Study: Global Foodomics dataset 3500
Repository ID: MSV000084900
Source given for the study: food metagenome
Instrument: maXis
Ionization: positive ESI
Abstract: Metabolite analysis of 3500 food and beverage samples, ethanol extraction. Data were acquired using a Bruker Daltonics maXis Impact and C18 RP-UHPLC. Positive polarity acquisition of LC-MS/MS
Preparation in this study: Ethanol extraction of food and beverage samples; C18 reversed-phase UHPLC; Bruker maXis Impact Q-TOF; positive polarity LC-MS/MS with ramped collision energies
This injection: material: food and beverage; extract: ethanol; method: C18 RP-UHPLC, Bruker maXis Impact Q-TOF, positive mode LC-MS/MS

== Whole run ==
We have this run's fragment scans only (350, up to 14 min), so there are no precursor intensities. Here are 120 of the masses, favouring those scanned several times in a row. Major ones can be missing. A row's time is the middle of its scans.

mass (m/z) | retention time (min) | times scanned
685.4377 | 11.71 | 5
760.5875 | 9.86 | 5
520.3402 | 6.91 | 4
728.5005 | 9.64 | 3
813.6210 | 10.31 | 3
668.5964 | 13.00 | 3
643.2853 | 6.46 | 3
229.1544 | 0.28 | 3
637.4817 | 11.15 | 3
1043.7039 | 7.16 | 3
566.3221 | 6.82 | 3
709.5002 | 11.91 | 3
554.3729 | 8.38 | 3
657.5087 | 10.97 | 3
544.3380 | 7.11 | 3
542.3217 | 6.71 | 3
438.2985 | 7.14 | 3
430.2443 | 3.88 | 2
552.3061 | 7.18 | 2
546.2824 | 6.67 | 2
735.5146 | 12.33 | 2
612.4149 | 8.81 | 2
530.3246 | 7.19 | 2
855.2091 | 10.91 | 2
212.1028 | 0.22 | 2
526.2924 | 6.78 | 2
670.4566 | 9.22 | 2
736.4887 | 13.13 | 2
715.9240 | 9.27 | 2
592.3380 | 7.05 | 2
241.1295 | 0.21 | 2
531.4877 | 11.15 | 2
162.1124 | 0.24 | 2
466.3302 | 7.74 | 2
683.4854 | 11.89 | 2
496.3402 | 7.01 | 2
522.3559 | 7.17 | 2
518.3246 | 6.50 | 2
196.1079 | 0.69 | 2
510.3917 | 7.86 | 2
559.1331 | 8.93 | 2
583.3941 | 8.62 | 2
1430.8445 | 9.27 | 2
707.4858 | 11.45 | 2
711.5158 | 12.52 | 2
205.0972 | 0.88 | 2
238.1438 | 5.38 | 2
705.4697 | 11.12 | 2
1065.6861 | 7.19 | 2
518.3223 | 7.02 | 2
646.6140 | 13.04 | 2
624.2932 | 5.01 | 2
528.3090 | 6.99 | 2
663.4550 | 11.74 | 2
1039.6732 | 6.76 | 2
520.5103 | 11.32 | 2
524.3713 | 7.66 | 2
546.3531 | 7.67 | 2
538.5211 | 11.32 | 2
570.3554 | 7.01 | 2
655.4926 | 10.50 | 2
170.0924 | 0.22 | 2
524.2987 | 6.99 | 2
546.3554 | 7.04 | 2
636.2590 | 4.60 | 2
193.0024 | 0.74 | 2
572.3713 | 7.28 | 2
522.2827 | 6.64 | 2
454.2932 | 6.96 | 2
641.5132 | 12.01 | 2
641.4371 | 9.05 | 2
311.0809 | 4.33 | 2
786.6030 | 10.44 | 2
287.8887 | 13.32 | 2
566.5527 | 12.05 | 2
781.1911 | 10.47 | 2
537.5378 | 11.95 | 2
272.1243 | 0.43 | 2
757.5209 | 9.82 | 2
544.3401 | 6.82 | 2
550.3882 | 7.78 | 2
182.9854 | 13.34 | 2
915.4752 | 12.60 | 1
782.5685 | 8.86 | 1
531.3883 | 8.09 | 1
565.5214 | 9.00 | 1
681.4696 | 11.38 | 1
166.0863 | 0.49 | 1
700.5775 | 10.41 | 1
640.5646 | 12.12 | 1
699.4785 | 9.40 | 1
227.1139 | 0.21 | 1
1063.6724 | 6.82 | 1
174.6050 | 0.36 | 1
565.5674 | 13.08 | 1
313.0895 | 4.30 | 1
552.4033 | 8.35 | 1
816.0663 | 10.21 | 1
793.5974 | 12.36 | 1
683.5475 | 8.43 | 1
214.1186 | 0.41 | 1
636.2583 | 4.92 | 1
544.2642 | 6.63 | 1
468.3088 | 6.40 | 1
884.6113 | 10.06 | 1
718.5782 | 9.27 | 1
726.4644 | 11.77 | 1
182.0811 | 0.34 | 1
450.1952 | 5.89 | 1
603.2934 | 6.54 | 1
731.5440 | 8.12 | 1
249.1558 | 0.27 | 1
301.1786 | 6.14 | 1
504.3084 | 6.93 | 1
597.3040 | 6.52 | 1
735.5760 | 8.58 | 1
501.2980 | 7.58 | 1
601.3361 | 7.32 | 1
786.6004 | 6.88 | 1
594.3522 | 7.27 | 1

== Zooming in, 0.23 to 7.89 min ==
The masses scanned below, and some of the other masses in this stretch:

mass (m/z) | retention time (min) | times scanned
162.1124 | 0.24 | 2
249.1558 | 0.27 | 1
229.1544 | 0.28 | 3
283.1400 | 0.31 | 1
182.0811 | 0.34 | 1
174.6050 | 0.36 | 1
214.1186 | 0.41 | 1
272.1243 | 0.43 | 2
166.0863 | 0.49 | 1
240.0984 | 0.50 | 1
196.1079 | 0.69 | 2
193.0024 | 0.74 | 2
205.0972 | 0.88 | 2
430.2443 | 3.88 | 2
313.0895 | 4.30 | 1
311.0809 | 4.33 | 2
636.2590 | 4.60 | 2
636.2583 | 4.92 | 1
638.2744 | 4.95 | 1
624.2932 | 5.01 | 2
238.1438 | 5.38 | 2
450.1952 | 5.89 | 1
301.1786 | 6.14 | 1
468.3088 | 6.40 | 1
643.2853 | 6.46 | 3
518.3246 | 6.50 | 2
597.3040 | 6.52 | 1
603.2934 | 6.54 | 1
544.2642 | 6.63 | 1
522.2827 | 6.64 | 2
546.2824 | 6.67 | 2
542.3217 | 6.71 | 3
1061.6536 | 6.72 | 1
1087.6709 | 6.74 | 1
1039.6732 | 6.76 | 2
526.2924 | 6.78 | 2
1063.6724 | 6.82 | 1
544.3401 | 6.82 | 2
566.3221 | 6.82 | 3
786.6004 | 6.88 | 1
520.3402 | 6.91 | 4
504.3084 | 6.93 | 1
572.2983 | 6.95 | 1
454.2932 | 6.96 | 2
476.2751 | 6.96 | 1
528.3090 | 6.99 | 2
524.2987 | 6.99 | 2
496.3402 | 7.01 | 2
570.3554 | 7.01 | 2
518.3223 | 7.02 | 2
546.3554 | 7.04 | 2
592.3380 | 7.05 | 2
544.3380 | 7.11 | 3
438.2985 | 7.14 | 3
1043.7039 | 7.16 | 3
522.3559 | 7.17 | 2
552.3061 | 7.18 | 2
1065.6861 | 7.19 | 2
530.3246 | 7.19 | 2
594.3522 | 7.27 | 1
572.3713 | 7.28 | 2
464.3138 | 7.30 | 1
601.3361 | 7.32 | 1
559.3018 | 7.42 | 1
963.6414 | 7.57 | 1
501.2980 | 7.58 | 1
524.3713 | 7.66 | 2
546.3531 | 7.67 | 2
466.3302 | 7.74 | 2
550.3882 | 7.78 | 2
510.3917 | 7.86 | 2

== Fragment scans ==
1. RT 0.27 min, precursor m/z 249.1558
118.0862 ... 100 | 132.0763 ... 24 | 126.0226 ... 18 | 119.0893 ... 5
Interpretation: Best ion formula, uncertain: C9H21N4O4+.
Annotated peaks:
118.0862: C5H12NO2+
132.0763: C4H10N3O2+

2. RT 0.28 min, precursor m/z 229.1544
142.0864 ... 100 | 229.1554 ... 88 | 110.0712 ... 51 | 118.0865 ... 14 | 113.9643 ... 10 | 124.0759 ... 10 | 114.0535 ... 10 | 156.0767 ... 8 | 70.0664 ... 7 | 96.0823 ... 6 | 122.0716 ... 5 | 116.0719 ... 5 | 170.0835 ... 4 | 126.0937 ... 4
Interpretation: Tentatively Tmap, CC(C(=O)N1CCCC1C(=O)[O-])[N+](C)(C)C (C11H21N2O3, [M]+). This scan alone may not settle the call.
Candidates for C11H20N2O3 [M]+, with the chance of each:
Tmap, CC(C(=O)N1CCCC1C(=O)[O-])[N+](C)(C)C (0.63)
other (0.37)
Annotated peaks:
118.0865: C5H12NO2+
124.0759: C7H10NO+
142.0864: C7H12NO2+ (C4H9NO lost)
229.1554: precursor

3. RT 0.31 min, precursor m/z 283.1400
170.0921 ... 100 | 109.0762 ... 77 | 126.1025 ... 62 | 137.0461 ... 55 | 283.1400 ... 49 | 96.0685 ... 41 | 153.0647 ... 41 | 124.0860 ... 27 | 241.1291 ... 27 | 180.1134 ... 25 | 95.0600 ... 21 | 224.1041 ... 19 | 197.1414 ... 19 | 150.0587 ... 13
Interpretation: Ion C12H19N4O4+, likely [M+H]+ of C12H18N4O4; structure open.
Candidates for C12H18N4O4 [M+H]+, with the chance of each:
CC(=O)NCCC(=O)NC(Cc1cncn1C)C(=O)O (in silico) (0.23)
other (0.77)
Annotated peaks:
95.0600: C5H7N2+
109.0762: C6H9N2+
126.1025: C6H12N3+
137.0461: C5H5N4O+
170.0921: C7H12N3O2+
180.1134: C9H14N3O+
224.1041: C10H14N3O3+ (C2H5NO lost)
241.1291: C10H17N4O3+ (C2H2O lost)
283.1400: precursor

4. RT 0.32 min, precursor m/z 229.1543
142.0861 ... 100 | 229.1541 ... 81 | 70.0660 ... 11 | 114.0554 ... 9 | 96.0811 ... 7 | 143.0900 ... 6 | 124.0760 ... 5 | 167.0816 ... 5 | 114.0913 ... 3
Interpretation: Tentatively Tmap, CC(C(=O)N1CCCC1C(=O)[O-])[N+](C)(C)C (C11H21N2O3, [M]+).
Candidates, with the chance of each:
Tmap, CC(C(=O)N1CCCC1C(=O)[O-])[N+](C)(C)C as [M]+ (0.68)
C[N+](C)(C)CCC(=O)N1CCCC1C(=O)O as [M]+ (in silico) (0.03)
other (0.29)
Annotated peaks:
70.0660: C4H8N+
96.0811: C6H10N+
114.0554: C5H8NO2+
124.0760: C7H10NO+
142.0861: C7H12NO2+ (C4H9NO lost)
167.0816: C8H11N2O2+
229.1541: precursor

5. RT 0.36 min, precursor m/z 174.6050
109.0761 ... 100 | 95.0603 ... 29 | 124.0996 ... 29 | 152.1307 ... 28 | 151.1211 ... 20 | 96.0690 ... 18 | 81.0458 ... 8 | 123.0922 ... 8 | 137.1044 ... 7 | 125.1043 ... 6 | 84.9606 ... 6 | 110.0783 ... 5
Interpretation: Formula: undetermined. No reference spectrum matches.

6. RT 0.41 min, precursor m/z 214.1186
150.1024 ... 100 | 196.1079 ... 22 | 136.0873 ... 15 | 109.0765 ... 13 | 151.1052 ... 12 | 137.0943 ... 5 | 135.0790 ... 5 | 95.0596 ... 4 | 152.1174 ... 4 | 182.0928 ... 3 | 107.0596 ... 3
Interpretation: Ion C9H16N3O3+, likely [M+H]+ of C9H15N3O3; structure open.
Annotated peaks:
95.0596: C5H7N2+
109.0765: C6H9N2+
136.0873: C7H10N3+ (C2H6O3 lost)
150.1024: C8H12N3+ (CH2O2 + H2O lost)
196.1079: C9H14N3O2+ (H2O lost)

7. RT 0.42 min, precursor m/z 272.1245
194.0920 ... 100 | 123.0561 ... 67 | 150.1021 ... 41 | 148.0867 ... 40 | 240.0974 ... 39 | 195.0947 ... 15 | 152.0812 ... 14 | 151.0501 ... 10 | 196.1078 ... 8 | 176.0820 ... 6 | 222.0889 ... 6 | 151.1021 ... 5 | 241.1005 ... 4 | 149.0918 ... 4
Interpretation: Best ion formula, uncertain: C11H18N3O5+.
Candidates for C11H17N3O5 [M+H]+, with the chance of each:
COC(C)C(NC(Cc1cnc[nH]1)C(=O)O)C(=O)O (in silico) (0.14)
other (0.86)
Annotated peaks:
123.0561: C6H7N2O+
148.0867: C8H10N3+
150.1021: C8H12N3+
151.0501: C7H7N2O2+
152.0812: C7H10N3O+
176.0820: C9H10N3O+
194.0920: C9H12N3O2+ (C2H6O3 lost)
196.1078: C9H14N3O2+ (C2H4O3 lost)
240.0974: C10H14N3O4+ (CH4O lost)

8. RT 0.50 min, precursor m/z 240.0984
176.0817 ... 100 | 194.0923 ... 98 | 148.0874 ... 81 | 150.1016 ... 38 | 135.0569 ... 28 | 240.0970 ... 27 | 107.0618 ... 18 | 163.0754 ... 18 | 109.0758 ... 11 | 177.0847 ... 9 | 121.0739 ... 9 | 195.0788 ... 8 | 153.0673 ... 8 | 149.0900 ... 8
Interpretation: Ion C10H14N3O4+, likely [M+H]+ of C10H13N3O4; structure open.
Annotated peaks:
109.0758: C6H9N2+
148.0874: C8H10N3+ (C2H4O4 lost)
176.0817: C9H10N3O+ (CH2O2 + H2O lost)
194.0923: C9H12N3O2+ (CH2O2 lost)
240.0970: precursor

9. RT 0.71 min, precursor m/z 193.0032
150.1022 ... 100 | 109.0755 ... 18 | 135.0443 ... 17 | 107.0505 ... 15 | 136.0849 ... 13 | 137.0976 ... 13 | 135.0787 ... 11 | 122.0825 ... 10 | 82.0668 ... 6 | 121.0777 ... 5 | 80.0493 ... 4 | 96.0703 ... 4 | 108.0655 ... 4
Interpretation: Formula: undetermined. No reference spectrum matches.

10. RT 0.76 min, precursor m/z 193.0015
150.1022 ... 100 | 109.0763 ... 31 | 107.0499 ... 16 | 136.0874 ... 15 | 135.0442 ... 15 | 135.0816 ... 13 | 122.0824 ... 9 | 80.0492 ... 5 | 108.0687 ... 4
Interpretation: Formula: undetermined. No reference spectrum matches.

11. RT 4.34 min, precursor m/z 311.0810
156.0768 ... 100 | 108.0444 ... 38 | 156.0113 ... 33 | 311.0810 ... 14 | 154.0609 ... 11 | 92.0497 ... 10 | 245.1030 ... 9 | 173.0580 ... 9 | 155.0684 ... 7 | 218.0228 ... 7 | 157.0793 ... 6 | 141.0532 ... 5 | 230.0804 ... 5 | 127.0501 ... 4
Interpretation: [M+H]+ of C12H14N4O4S, probably Sulfadimethoxine, COc1cc(NS(=O)(=O)c2ccc(N)cc2)nc(OC)n1.
Candidates for C12H14N4O4S [M+H]+, with the chance of each:
Sulfadimethoxine, COc1cc(NS(=O)(=O)c2ccc(N)cc2)nc(OC)n1 (0.79)
sulphamoprine, COc1cc(OC)nc(NS(=O)(=O)c2ccc(N)cc2)n1 (0.09)
Sulfadoxine, COc1ncnc(NS(=O)(=O)c2ccc(N)cc2)c1OC (0.05)
other (0.07)
Annotated peaks:
92.0497: C6H6N+
108.0444: C6H6NO+
127.0501: C5H7N2O2+
154.0609: C6H8N3O2+
156.0113: C6H6NO2S+
156.0768: C6H10N3O2+
218.0228: C6H8N3O4S+ (C6H7N lost)
245.1030: C12H13N4O2+ (H2O2S lost)
311.0810: precursor

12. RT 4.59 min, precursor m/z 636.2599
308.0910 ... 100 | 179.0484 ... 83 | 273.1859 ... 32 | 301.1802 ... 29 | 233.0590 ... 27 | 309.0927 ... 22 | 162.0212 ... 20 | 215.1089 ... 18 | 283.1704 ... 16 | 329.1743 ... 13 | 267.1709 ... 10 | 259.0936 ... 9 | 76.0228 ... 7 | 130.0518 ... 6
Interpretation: Best ion formula, uncertain: C30H42N3O10S+.
Candidates for C30H41N3O10S [M+H]+, with the chance of each:
CC(C)c1cc2c(c(O)c1O)C13CCCC(C)(C)C1C(OC3=O)C2SCC(NC(=O)CCC(N)C(=O)O)C(=O)NCC(=O)O (in silico) (0.07)
CC(C)c1cc2c(c(O)c1O)C13CCCC(C)(C)C1C(SCC(NC(=O)CCC(N)C(=O)O)C(=O)NCC(=O)O)C2OC3=O (in silico) (0.04)
other (0.89)
Annotated peaks:
179.0484: C5H11N2O3S+
259.0936: C10H15N2O6+
267.1709: C14H23N2O3+
273.1859: C18H25O2+
301.1802: C19H25O3+

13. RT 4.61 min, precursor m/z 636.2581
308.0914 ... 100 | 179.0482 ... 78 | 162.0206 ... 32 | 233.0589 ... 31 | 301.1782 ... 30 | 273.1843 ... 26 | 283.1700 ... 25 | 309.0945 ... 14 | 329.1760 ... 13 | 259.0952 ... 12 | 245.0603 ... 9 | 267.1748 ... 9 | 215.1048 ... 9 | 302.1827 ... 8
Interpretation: Best ion formula, uncertain: C30H42N3O10S+.
Candidates for C30H41N3O10S [M+H]+, with the chance of each:
CC(C)c1cc2c(c(O)c1O)C13CCCC(C)(C)C1C(OC3=O)C2SCC(NC(=O)CCC(N)C(=O)O)C(=O)NCC(=O)O (in silico) (0.07)
CC(C)c1cc2c(c(O)c1O)C13CCCC(C)(C)C1C(SCC(NC(=O)CCC(N)C(=O)O)C(=O)NCC(=O)O)C2OC3=O (in silico) (0.04)
other (0.89)
Annotated peaks:
179.0482: C5H11N2O3S+
233.0589: C8H13N2O4S+
301.1782: C17H23N3O2+•

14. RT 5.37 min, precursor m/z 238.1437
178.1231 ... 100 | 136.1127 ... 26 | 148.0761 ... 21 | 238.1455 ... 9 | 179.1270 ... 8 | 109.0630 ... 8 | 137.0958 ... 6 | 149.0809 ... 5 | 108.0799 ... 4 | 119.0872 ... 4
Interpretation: Ion C13H20NO3+, likely [M+H]+ of C13H19NO3; structure open.
Annotated peaks:
136.1127: C9H14N+
137.0958: C9H13O+
148.0761: C9H10NO+ (C4H10O2 lost)
178.1231: C11H16NO+ (C2H4O2 lost)
238.1455: precursor

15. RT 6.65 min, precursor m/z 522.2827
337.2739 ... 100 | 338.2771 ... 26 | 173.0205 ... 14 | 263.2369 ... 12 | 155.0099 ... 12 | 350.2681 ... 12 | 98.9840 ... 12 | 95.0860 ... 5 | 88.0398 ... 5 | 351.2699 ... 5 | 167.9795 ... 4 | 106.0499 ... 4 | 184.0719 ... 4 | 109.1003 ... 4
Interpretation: Probably LPS 18:2, C24H44NO9P, as [M+H]+.
Annotated peaks:
88.0398: C3H6NO2+
95.0860: C7H11+
98.9840: H4O4P+
155.0099: C3H8O5P+
173.0205: C3H10O6P+
263.2369: C18H31O+
337.2739: C21H37O3+
350.2681: C21H36NO3+

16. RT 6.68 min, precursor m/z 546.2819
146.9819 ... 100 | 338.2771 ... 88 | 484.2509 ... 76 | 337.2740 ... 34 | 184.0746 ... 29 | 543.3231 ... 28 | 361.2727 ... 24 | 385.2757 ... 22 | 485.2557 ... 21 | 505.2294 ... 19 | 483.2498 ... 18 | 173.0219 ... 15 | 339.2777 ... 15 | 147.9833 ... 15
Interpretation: The ion is C26H45NO9P+. This scan alone may not settle the call.

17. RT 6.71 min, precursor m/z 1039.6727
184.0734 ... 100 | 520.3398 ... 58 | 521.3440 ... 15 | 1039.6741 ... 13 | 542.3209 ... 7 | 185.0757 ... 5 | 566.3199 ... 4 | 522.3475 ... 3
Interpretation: Best ion formula, uncertain: C52H101N2O14P2+. Likely class: Glycerophospholipids.
Annotated peaks:
184.0734: C5H15NO4P+
1039.6741: precursor

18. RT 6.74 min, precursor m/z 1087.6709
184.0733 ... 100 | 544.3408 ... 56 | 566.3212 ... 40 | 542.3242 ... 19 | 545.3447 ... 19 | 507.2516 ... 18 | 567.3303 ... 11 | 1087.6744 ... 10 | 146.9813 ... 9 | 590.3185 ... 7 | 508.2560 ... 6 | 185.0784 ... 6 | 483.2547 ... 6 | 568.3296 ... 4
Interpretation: The ion is C56H101N2O14P2+. This ion alone may not settle the call. Some main peaks are unassigned, so the spectrum may be mixed.

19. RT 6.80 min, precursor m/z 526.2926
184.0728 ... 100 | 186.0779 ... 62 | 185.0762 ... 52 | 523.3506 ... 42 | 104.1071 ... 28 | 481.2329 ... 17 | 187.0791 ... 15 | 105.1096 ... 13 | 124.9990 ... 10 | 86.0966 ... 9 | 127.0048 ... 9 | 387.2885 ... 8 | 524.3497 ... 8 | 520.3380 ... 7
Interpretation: Tentatively the lipid LPE 22:6 (C27H44NO7P, [M+H]+).

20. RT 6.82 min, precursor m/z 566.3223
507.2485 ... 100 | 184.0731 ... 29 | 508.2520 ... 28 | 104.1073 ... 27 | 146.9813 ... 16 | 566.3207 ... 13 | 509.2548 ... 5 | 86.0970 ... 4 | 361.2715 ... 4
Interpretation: Probably LPC 20:4, C28H50NO7P, as [M+Na]+.
Annotated peaks:
86.0970: C5H12N+
104.1073: C5H14NO+
146.9813: C2H5NaO4P+
507.2485: C25H41NaO7P+ (C3H9N lost)
566.3207: precursor

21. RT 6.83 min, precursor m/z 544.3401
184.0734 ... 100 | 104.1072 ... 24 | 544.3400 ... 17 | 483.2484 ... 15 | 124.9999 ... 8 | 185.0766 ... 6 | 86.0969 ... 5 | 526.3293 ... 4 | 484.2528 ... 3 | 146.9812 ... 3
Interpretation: Comes out with scan 20, and together they fit one molecule, C28H50NO7P, as [M+Na]+ there and [M+H]+ here. Probably LPC 20:4, C28H50NO7P, as [M+H]+.
Annotated peaks:
86.0969: C5H12N+
104.1072: C5H14NO+
124.9999: C2H6O4P+
184.0734: C5H15NO4P+
526.3293: C28H49NO6P+ (H2O lost)
544.3400: precursor

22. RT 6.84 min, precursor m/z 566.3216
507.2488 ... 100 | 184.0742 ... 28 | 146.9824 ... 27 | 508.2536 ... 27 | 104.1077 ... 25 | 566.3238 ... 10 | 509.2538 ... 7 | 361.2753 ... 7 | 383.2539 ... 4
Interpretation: Probably LPC 20:4, C28H50NO7P, as [M+Na]+.
Annotated peaks:
104.1077: C5H14NO+
146.9824: C2H5NaO4P+
361.2753: C23H37O3+
507.2488: C25H41NaO7P+ (C3H9N lost)
566.3238: precursor

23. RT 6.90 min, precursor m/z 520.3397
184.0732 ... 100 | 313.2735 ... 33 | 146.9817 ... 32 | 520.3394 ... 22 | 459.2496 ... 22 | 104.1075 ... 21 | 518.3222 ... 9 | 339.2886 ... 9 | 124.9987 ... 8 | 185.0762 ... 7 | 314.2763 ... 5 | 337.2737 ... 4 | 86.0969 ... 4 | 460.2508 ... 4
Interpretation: Tentatively the lipid LPC 18:2 (C26H50NO7P, [M+H]+).
Annotated peaks:
86.0969: C5H12N+
104.1075: C5H14NO+
184.0732: C5H15NO4P+
313.2735: C19H37O3+
337.2737: C21H37O3+
339.2886: C21H39O3+
520.3394: precursor

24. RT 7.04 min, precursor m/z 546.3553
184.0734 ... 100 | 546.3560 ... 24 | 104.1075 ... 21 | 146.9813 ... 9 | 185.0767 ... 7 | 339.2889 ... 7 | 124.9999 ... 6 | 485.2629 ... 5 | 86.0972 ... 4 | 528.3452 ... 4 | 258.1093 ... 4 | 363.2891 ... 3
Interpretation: Probably LPC 20:3, C28H52NO7P, as [M+H]+.
Annotated peaks:
86.0972: C5H12N+
104.1075: C5H14NO+
124.9999: C2H6O4P+
184.0734: C5H15NO4P+
339.2889: C21H39O3+
546.3560: precursor

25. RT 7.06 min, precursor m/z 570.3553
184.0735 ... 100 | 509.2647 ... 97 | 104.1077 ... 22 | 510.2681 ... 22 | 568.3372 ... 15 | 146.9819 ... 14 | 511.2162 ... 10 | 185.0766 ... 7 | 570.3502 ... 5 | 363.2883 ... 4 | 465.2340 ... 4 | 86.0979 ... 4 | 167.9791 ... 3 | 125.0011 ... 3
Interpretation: The ion is C30H53NO7P+. This scan alone may not settle the call. Some main peaks are unassigned, so the spectrum may be mixed.

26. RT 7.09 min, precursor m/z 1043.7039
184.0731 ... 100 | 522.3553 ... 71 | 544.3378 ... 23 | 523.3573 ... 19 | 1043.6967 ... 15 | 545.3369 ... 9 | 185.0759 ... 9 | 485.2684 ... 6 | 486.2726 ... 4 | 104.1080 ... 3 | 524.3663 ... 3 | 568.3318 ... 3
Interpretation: The ion is C52H105N2O14P2+.

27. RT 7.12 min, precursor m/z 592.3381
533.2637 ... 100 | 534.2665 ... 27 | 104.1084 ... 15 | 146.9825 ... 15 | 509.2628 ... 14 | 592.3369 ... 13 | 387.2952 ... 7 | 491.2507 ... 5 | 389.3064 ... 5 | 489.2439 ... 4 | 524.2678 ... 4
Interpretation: Tentatively the lipid LPC 22:5 (C30H52NO7P, [M+Na]+).
Annotated peaks:
146.9825: C2H5NaO4P+
389.3064: C25H41O3+
509.2628: C25H43NaO7P+ (C5H9N lost)
533.2637: C27H43NaO7P+ (C3H9N lost)
592.3369: precursor

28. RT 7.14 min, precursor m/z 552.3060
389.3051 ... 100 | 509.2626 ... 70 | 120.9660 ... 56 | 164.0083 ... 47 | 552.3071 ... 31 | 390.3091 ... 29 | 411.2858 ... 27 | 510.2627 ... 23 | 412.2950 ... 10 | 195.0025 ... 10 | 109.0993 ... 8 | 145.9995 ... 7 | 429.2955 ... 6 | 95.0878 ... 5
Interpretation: Probably LPE 22:4, C27H48NO7P, as [M+Na]+.
Annotated peaks:
145.9995: C4H5NO3P+
164.0083: C2H8NNaO4P+
195.0025: C3H9NaO6P+
411.2858: C25H40NaO3+
412.2950: C21H44NNaO3P+
509.2626: C25H43NaO7P+ (C2H5N lost)
552.3071: precursor

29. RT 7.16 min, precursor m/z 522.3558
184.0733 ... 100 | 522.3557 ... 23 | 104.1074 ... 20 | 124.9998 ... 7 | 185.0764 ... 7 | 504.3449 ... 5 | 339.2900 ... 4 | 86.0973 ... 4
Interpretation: Fragments are those of a lysophosphatidylcholine. Mass fits LPC 18:1, C26H52NO7P, as [M+H]+.
Annotated peaks:
104.1074: C5H14NO+
124.9998: C2H6O4P+
184.0733: C5H15NO4P+
339.2900: C21H39O3+
504.3449: C26H51NO6P+ (H2O lost)
522.3557: precursor

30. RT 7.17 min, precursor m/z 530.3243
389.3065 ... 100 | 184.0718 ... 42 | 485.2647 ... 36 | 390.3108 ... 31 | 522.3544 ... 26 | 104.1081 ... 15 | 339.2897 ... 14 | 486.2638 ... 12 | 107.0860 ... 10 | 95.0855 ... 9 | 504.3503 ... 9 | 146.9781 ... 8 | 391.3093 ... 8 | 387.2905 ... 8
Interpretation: Elutes with scan 28, and together they fit one molecule, C27H48NO7P, as [M+Na]+ there and [M+H]+ here. So this ion is probably C27H49NO7P+.
Annotated peaks:
95.0855: C7H11+
104.1081: C5H14NO+
107.0860: C8H11+
339.2897: C21H39O3+
387.2905: C25H39O3+
389.3065: C25H41O3+
485.2647: C25H42O7P+ (C2H7N lost)
486.2638: C24H41NO7P+ (C3H8 lost)

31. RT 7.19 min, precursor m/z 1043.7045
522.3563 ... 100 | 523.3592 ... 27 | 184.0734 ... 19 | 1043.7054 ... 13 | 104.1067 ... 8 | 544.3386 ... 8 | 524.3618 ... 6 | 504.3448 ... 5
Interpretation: Appears at about the same time as scan 29, and together they fit one molecule, C26H52NO7P, as [M+H]+ there and [2M+H]+ here. So this ion is probably C52H105N2O14P2+.

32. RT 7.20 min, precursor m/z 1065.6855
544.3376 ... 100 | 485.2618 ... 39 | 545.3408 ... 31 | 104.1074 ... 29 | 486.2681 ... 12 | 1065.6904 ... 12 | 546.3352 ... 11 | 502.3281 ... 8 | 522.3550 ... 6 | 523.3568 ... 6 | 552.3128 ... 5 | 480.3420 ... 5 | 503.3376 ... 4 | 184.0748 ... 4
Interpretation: Comes out with scan 29, and the two masses fit one molecule, C26H52NO7P, as [M+H]+ there and [2M+Na]+ here. So this ion is probably C52H104N2NaO14P2+.

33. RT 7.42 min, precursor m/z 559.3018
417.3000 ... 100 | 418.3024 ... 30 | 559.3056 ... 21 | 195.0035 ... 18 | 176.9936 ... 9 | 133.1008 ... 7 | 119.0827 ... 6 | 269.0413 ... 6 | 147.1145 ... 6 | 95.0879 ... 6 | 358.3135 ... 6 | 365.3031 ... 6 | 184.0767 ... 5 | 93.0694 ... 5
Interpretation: Tentatively the lipid LPG 20:2 (C26H49O9P, [M+Na]+). This ion alone may not settle the call.
Annotated peaks:
93.0694: C7H9+
133.1008: C10H13+
176.9936: C3H7NaO5P+
195.0035: C3H9NaO6P+
365.3031: C21H42NaO3+
417.3000: C24H42NaO4+
559.3056: precursor

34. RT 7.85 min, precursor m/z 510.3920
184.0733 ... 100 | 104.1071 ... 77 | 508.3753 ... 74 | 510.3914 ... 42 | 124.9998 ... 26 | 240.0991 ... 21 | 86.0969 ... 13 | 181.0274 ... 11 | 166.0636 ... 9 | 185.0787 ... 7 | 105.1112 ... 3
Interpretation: Ion C26H57NO6P+, likely [M+H]+ of C26H56NO6P; structure open.
Annotated peaks:
86.0969: C5H12N+
104.1071: C5H14NO+
124.9998: C2H6O4P+
166.0636: C5H13NO3P+
184.0733: C5H15NO4P+
240.0991: C8H19NO5P+
510.3914: precursor

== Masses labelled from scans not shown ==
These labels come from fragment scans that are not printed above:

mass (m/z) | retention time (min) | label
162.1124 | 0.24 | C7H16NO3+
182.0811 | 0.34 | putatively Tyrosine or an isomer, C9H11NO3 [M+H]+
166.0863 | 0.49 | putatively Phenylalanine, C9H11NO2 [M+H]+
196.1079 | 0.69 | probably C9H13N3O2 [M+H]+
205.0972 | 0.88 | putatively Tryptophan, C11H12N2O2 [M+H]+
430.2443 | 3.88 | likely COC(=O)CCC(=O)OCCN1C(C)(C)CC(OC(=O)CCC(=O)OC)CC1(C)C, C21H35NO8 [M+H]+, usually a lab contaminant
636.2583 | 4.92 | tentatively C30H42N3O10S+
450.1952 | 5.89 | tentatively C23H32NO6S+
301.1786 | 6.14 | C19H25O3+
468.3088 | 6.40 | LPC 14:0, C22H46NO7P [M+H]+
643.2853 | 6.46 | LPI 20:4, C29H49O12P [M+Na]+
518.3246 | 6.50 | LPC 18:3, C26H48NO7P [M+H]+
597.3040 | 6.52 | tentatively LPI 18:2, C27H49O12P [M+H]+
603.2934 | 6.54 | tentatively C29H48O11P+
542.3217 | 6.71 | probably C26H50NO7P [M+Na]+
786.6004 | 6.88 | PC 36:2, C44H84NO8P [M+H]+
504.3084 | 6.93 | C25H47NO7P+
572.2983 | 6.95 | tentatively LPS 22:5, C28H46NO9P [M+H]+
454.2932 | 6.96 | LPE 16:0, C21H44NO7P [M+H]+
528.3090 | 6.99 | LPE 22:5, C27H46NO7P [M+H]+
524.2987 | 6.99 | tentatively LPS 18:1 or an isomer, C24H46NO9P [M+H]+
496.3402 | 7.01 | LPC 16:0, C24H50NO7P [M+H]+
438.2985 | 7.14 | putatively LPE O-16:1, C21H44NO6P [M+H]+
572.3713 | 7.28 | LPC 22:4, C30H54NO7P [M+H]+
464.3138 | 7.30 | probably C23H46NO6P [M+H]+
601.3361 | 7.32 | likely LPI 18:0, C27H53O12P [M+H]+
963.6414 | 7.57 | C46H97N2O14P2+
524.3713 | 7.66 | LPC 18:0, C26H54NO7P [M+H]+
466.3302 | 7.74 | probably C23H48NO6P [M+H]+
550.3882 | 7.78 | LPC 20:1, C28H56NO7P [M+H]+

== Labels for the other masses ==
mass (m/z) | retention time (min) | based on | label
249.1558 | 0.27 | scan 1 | tentatively C9H21N4O4+
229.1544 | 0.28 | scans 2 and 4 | tentatively Tmap, C11H21N2O3 [M]+
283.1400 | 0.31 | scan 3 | probably C12H18N4O4 [M+H]+
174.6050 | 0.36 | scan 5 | unassigned
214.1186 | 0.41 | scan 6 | probably C9H15N3O3 [M+H]+
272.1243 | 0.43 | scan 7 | tentatively C11H18N3O5+
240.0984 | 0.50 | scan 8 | probably C10H13N3O4 [M+H]+
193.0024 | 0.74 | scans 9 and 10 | unassigned
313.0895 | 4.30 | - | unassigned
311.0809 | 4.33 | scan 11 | likely Sulfadimethoxine, C12H14N4O4S [M+H]+, often an added standard
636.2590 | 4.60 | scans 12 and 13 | tentatively C30H42N3O10S+
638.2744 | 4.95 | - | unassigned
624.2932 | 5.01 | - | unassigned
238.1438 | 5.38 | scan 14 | probably C13H19NO3 [M+H]+
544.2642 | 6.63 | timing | probably [M+Na]+ of the molecule that gives 522.2827 (likely LPS 18:2)
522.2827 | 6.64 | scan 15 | likely LPS 18:2, C24H44NO9P [M+H]+
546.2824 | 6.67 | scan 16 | probably C26H45NO9P+
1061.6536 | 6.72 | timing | probably [2M+Na]+ of the molecule that gives 542.3217 (C26H50NO7P)
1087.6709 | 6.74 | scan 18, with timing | probably [2M+H]+ of the molecule that gives 544.3401 (likely LPC 20:4)
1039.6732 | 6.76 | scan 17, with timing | probably [2M+H]+ of the molecule that gives 542.3217 (C26H50NO7P)
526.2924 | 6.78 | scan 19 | tentatively LPE 22:6, C27H44NO7P [M+H]+
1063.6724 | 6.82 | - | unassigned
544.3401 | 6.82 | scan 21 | likely LPC 20:4, C28H50NO7P [M+H]+
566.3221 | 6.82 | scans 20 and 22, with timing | probably [M+Na]+ of the molecule that gives 544.3401 (likely LPC 20:4)
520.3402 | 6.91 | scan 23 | tentatively LPC 18:2, C26H50NO7P [M+H]+
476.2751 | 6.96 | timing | probably [M+Na]+ of the molecule that gives 454.2932 (LPE 16:0)
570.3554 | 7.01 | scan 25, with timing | probably [M+H]+ of the molecule that gives 592.3380 (tentatively LPC 22:5)
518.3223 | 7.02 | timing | probably [M+Na]+ of the molecule that gives 496.3402 (LPC 16:0)
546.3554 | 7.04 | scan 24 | likely LPC 20:3, C28H52NO7P [M+H]+
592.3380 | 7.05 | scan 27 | tentatively LPC 22:5, C30H52NO7P [M+Na]+
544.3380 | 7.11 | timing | probably [M+Na]+ of the molecule that gives 522.3559 (LPC 18:1)
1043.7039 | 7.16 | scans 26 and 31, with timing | probably [2M+H]+ of the molecule that gives 522.3559 (LPC 18:1)
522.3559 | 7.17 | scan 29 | LPC 18:1, C26H52NO7P [M+H]+
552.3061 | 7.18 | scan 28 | likely LPE 22:4, C27H48NO7P [M+Na]+
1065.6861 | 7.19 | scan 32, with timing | probably [2M+Na]+ of the molecule that gives 522.3559 (LPC 18:1)
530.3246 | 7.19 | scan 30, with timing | probably [M+H]+ of the molecule that gives 552.3061 (likely LPE 22:4)
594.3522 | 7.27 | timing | probably [M+Na]+ of the molecule that gives 572.3713 (LPC 22:4)
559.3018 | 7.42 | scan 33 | tentatively LPG 20:2, C26H49O9P [M+Na]+
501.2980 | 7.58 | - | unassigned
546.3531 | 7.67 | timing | probably [M+Na]+ of the molecule that gives 524.3713 (LPC 18:0)
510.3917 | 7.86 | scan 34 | probably C26H56NO6P [M+H]+

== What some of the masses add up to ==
- At 6.64 min, 2 masses probably come from one molecule, likely LPS 18:2 (C24H44NO9P): 522.2827 [M+H]+ and 544.2642 [M+Na]+.
- At 6.71 min, 3 masses probably come from one molecule, C26H50NO7P: 542.3217 [M+Na]+, 1039.6732 [2M+H]+ and 1061.6536 [2M+Na]+.
- At 6.82 min, 3 masses probably come from one molecule, likely LPC 20:4 (C28H50NO7P): 544.3401 [M+H]+, 566.3221 [M+Na]+ and 1087.6709 [2M+H]+.
- At 6.96 min, 2 masses probably come from one molecule, LPE 16:0 (C21H44NO7P): 454.2932 [M+H]+ and 476.2751 [M+Na]+.
- At 7.01 min, 2 masses probably come from one molecule, LPC 16:0 (C24H50NO7P): 496.3402 [M+H]+ and 518.3223 [M+Na]+.
- At 7.05 min, 2 masses probably come from one molecule, tentatively LPC 22:5 (C30H52NO7P): 592.3380 [M+Na]+ and 570.3554 [M+H]+.
- At 7.17 min, 4 masses probably come from one molecule, LPC 18:1 (C26H52NO7P): 522.3559 [M+H]+, 544.3380 [M+Na]+, 1043.7039 [2M+H]+ and 1065.6861 [2M+Na]+.
- At 7.18 min, 2 masses probably come from one molecule, likely LPE 22:4 (C27H48NO7P): 552.3061 [M+Na]+ and 530.3246 [M+H]+.
- At 7.28 min, 2 masses probably come from one molecule, LPC 22:4 (C30H54NO7P): 572.3713 [M+H]+ and 594.3522 [M+Na]+.
- At 7.66 min, 2 masses probably come from one molecule, LPC 18:0 (C26H54NO7P): 524.3713 [M+H]+ and 546.3531 [M+Na]+.